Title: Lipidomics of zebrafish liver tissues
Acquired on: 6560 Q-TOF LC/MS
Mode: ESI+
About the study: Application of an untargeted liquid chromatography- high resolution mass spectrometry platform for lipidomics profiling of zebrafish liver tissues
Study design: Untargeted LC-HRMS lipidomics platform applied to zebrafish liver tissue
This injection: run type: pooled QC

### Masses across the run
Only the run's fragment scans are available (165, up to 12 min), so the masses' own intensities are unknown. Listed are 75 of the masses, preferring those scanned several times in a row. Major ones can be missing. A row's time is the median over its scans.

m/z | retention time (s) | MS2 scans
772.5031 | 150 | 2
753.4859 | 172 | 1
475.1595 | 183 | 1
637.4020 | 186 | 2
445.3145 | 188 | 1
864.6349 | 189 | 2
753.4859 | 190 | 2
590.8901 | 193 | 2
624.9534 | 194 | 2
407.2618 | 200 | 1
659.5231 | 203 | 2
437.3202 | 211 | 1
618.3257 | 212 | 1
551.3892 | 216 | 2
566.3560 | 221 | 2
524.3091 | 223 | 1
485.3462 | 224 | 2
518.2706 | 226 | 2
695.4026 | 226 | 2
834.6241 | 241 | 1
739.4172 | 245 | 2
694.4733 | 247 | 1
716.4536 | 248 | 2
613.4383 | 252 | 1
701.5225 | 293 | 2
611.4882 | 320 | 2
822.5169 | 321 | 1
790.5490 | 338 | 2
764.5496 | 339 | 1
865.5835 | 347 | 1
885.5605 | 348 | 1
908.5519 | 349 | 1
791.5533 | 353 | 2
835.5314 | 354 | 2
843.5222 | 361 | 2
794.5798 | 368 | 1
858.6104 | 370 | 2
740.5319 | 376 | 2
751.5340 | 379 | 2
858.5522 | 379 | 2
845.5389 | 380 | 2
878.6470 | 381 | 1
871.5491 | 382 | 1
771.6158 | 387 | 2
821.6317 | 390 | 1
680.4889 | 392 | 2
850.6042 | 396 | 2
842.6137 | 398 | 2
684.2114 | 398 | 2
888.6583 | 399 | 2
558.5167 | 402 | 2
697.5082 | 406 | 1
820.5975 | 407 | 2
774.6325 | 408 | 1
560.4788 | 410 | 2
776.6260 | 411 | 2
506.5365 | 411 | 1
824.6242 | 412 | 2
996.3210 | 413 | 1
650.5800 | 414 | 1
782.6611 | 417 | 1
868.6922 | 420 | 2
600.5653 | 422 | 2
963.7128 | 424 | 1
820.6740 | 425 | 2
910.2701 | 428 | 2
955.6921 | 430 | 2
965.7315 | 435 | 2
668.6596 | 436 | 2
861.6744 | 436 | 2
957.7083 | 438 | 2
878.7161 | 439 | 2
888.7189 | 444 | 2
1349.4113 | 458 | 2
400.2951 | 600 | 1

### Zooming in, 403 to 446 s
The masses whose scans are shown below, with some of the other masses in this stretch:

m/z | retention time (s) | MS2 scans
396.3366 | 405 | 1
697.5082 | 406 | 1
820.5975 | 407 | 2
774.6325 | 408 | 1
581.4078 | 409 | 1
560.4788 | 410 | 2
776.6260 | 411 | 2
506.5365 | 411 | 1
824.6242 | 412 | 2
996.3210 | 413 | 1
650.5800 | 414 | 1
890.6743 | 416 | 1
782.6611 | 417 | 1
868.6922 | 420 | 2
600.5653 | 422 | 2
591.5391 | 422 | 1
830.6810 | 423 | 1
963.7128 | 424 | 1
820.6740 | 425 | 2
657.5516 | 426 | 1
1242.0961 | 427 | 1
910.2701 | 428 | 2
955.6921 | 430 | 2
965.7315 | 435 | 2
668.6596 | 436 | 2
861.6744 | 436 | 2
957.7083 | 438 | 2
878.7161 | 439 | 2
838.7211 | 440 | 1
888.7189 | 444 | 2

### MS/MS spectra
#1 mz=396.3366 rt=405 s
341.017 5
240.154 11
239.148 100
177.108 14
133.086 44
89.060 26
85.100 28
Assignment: [M+NH4]+ of C20H42O6; a weak lead is 2-[2-[2-[2-(2-decoxyethoxy)ethoxy]ethoxy]ethoxy]ethanol, CCCCCCCCCCOCCOCCOCCOCCOCCO or something close to it. Class: Organooxygen compounds.
Peak formulas, by exact mass: m/z 239.148 C10H23O6+; m/z 133.086 C6H13O3+; m/z 89.060 C4H9O2+; m/z 85.100 C6H13+

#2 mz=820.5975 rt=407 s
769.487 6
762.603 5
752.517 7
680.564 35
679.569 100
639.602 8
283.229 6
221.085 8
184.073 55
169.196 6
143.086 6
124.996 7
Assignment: Precursor loses C2H8NO4P to 679.569. Fragments with one fitting formula: 169.196 C12H25+, 143.086 C11H11+. Formula: undetermined. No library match.

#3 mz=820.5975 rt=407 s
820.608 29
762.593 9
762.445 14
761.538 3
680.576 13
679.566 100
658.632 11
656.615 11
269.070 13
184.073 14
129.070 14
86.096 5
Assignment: Fragments with one fitting formula: 129.070 C10H9+, 86.096 C5H12N+. Formula: undetermined. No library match.

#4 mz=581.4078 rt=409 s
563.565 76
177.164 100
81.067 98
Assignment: Ion formula probably C32H62KO4S+. This ion alone may not settle the call.

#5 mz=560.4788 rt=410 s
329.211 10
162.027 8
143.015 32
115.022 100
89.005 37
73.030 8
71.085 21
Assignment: [M+NH4]+ of C32H62O4S; a weak lead is dodecyl 3-(3-oxo-3-tetradecoxypropyl)sulfanylpropanoate, CCCCCCCCCCCCCCOC(=O)CCSCCC(=O)OCCCCCCCCCCCC or something close to it.
Peak formulas, by exact mass: m/z 143.015 C6H7O2S+; m/z 115.022 C5H7OS+; m/z 89.005 C3H5OS+; m/z 71.085 C5H11+

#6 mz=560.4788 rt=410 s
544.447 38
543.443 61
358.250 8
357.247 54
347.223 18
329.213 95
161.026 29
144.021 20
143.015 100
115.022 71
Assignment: Ion formula C32H66NO4S+; adduct and structure open.

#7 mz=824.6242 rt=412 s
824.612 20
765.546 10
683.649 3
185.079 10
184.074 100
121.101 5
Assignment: Likely formula C47H86NO8P ([M+H]+, ion C47H87NO8P+). Class: Glycerophospholipids.
Peak formulas, by exact mass: m/z 824.612 C47H87NO8P+ precursor; m/z 765.546 C44H78O8P+; m/z 184.074 C5H15NO4P+; m/z 121.101 C9H13+

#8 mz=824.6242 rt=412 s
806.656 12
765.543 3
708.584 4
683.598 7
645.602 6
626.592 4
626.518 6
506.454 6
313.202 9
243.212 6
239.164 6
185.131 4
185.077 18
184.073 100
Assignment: Ion formula probably C47H87NO8P+. Class: Glycerophospholipids.
Peak formulas, by exact mass: m/z 683.598 C45H79O4+; m/z 506.454 C32H60NO3+; m/z 313.202 C17H29O5+; m/z 243.212 C18H27+; m/z 239.164 C14H23O3+; m/z 184.073 C5H15NO4P+

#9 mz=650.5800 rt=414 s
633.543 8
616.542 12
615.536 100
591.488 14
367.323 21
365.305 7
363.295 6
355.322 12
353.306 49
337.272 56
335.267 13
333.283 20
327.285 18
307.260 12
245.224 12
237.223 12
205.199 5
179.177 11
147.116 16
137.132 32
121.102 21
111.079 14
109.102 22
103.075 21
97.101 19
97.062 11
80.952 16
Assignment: [M+NH4]+ of DG 37:3, C40H72O5 (rule-based lipid annotation).
Peak formulas, by exact mass: m/z 633.543 C40H73O5+; m/z 615.536 C40H71O4+; m/z 365.305 C23H41O3+; m/z 355.322 C22H43O3+; m/z 353.306 C22H41O3+; m/z 337.272 C21H37O3+; m/z 147.116 C11H15+; m/z 137.132 C10H17+; m/z 109.102 C8H13+; m/z 103.075 C5H11O2+; m/z 97.101 C7H13+

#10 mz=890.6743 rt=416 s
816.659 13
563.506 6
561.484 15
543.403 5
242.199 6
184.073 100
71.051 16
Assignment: Lipid: PC 44:6 (C52H92NO8P, [M+H]+).
Peak formulas, by exact mass: m/z 816.659 C50H91NO5P+; m/z 561.484 C36H65O4+; m/z 184.073 C5H15NO4P+

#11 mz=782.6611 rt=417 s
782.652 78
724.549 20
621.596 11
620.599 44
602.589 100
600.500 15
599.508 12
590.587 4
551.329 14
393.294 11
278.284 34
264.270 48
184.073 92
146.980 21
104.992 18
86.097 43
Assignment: [M+H]+ of HexCer 40:2;O2, C46H87NO8 (rule-based lipid annotation). Sum composition; the individual chains are not resolved.
Peak formulas, by exact mass: m/z 782.652 C46H88NO8+ precursor; m/z 621.596 C44H77O+; m/z 620.599 C40H78NO3+; m/z 602.589 C40H76NO2+; m/z 278.284 C19H36N+; m/z 146.980 C3HNO6+•

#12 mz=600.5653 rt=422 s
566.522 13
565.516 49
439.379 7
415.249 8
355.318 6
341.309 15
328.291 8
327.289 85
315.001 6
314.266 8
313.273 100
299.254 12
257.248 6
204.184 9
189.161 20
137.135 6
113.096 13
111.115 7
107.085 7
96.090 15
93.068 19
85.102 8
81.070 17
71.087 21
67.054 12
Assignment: Ion formula probably C36H74NO5+.
Peak formulas, by exact mass: m/z 565.516 C36H69O4+; m/z 355.318 C22H43O3+; m/z 327.289 C20H39O3+; m/z 313.273 C19H37O3+; m/z 257.248 C16H33O2+; m/z 113.096 C7H13O+; m/z 107.085 C8H11+; m/z 85.102 C6H13+; m/z 81.070 C6H9+; m/z 67.054 C5H7+

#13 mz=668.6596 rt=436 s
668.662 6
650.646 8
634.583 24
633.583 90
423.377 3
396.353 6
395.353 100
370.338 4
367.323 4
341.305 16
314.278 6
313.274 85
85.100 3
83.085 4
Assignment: Ion formula C42H86NO4+; adduct and structure open. Much of the strong signal is not assigned to this ion.

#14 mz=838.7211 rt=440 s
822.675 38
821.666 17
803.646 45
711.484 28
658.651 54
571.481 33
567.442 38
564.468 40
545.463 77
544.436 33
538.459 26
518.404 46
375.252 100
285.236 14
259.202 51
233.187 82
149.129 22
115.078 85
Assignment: Ion formula probably C50H96NO8+.

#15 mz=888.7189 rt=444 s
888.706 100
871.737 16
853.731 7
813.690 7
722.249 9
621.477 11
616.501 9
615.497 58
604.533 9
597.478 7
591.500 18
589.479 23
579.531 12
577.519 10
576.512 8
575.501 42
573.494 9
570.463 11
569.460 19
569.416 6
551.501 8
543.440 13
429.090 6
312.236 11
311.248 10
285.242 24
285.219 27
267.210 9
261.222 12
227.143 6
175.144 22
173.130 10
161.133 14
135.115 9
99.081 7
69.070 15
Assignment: Ion formula probably C57H94NO6+. Class: Glycerolipids.
Peak formulas, by exact mass: m/z 888.706 C57H94NO6+ precursor; m/z 621.477 C40H63NO4+•; m/z 615.497 C39H67O5+; m/z 604.533 C38H70NO4+; m/z 597.478 C38H63NO4+•; m/z 591.500 C37H67O5+; m/z 589.479 C37H65O5+; m/z 579.531 C37H71O4+; m/z 577.519 C37H69O4+; m/z 576.512 C40H66NO+; m/z 575.501 C37H67O4+; m/z 569.460 C40H59NO+•; m/z 569.416 C36H57O5+; m/z 551.501 C35H67O4+; m/z 543.440 C35H59O4+; m/z 285.242 C17H33O3+; m/z 267.210 C20H27+; m/z 261.222 C18H29O+; m/z 227.143 C16H19O+; m/z 161.133 C12H17+; m/z 99.081 C6H11O+; m/z 69.070 C5H9+

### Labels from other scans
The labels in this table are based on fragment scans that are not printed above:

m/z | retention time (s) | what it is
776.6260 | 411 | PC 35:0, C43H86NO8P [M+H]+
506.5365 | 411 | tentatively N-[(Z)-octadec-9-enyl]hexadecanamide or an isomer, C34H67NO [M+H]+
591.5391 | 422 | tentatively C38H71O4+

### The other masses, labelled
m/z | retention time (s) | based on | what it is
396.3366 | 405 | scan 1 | tentatively 2-[2-[2-[2-(2-decoxyethoxy)ethoxy]ethoxy]ethoxy]ethanol or an isomer, C20H42O6 [M+NH4]+, usually a lab contaminant
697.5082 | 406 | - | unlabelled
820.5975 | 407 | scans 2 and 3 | unlabelled
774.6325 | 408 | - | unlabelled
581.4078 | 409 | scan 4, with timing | probably [M+K]+ of the molecule that gives 560.4788 (C32H62O4S), usually a lab contaminant
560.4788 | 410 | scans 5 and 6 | tentatively dodecyl 3-(3-oxo-3-tetradecoxypropyl)sulfanylpropanoate or an isomer, C32H62O4S [M+NH4]+, usually a lab contaminant
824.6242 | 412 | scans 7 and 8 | probably C47H86NO8P [M+H]+
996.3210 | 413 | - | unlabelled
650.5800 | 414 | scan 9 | DG 37:3, C40H72O5 [M+NH4]+
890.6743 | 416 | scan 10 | PC 44:6, C52H92NO8P [M+H]+
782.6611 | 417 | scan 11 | HexCer 40:2;O2, C46H87NO8 [M+H]+
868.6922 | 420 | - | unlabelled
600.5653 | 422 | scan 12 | tentatively C36H74NO5+
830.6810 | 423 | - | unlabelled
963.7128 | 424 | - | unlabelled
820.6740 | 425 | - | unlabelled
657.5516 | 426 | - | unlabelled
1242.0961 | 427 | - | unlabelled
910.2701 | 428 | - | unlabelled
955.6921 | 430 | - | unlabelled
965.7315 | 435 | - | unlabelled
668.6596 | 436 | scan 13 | probably C42H86NO4+ (the spectrum may be mixed)
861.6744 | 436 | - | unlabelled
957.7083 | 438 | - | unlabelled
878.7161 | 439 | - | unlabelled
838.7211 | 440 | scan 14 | tentatively C50H96NO8+
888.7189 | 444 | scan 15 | tentatively C57H94NO6+

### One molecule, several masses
- At 410 s, 2 masses probably come from one molecule, tentatively dodecyl 3-(3-oxo-3-tetradecoxypropyl)sulfanylpropanoate or an isomer (C32H62O4S), usually a lab contaminant: 560.4788 [M+NH4]+ and 581.4078 [M+K]+.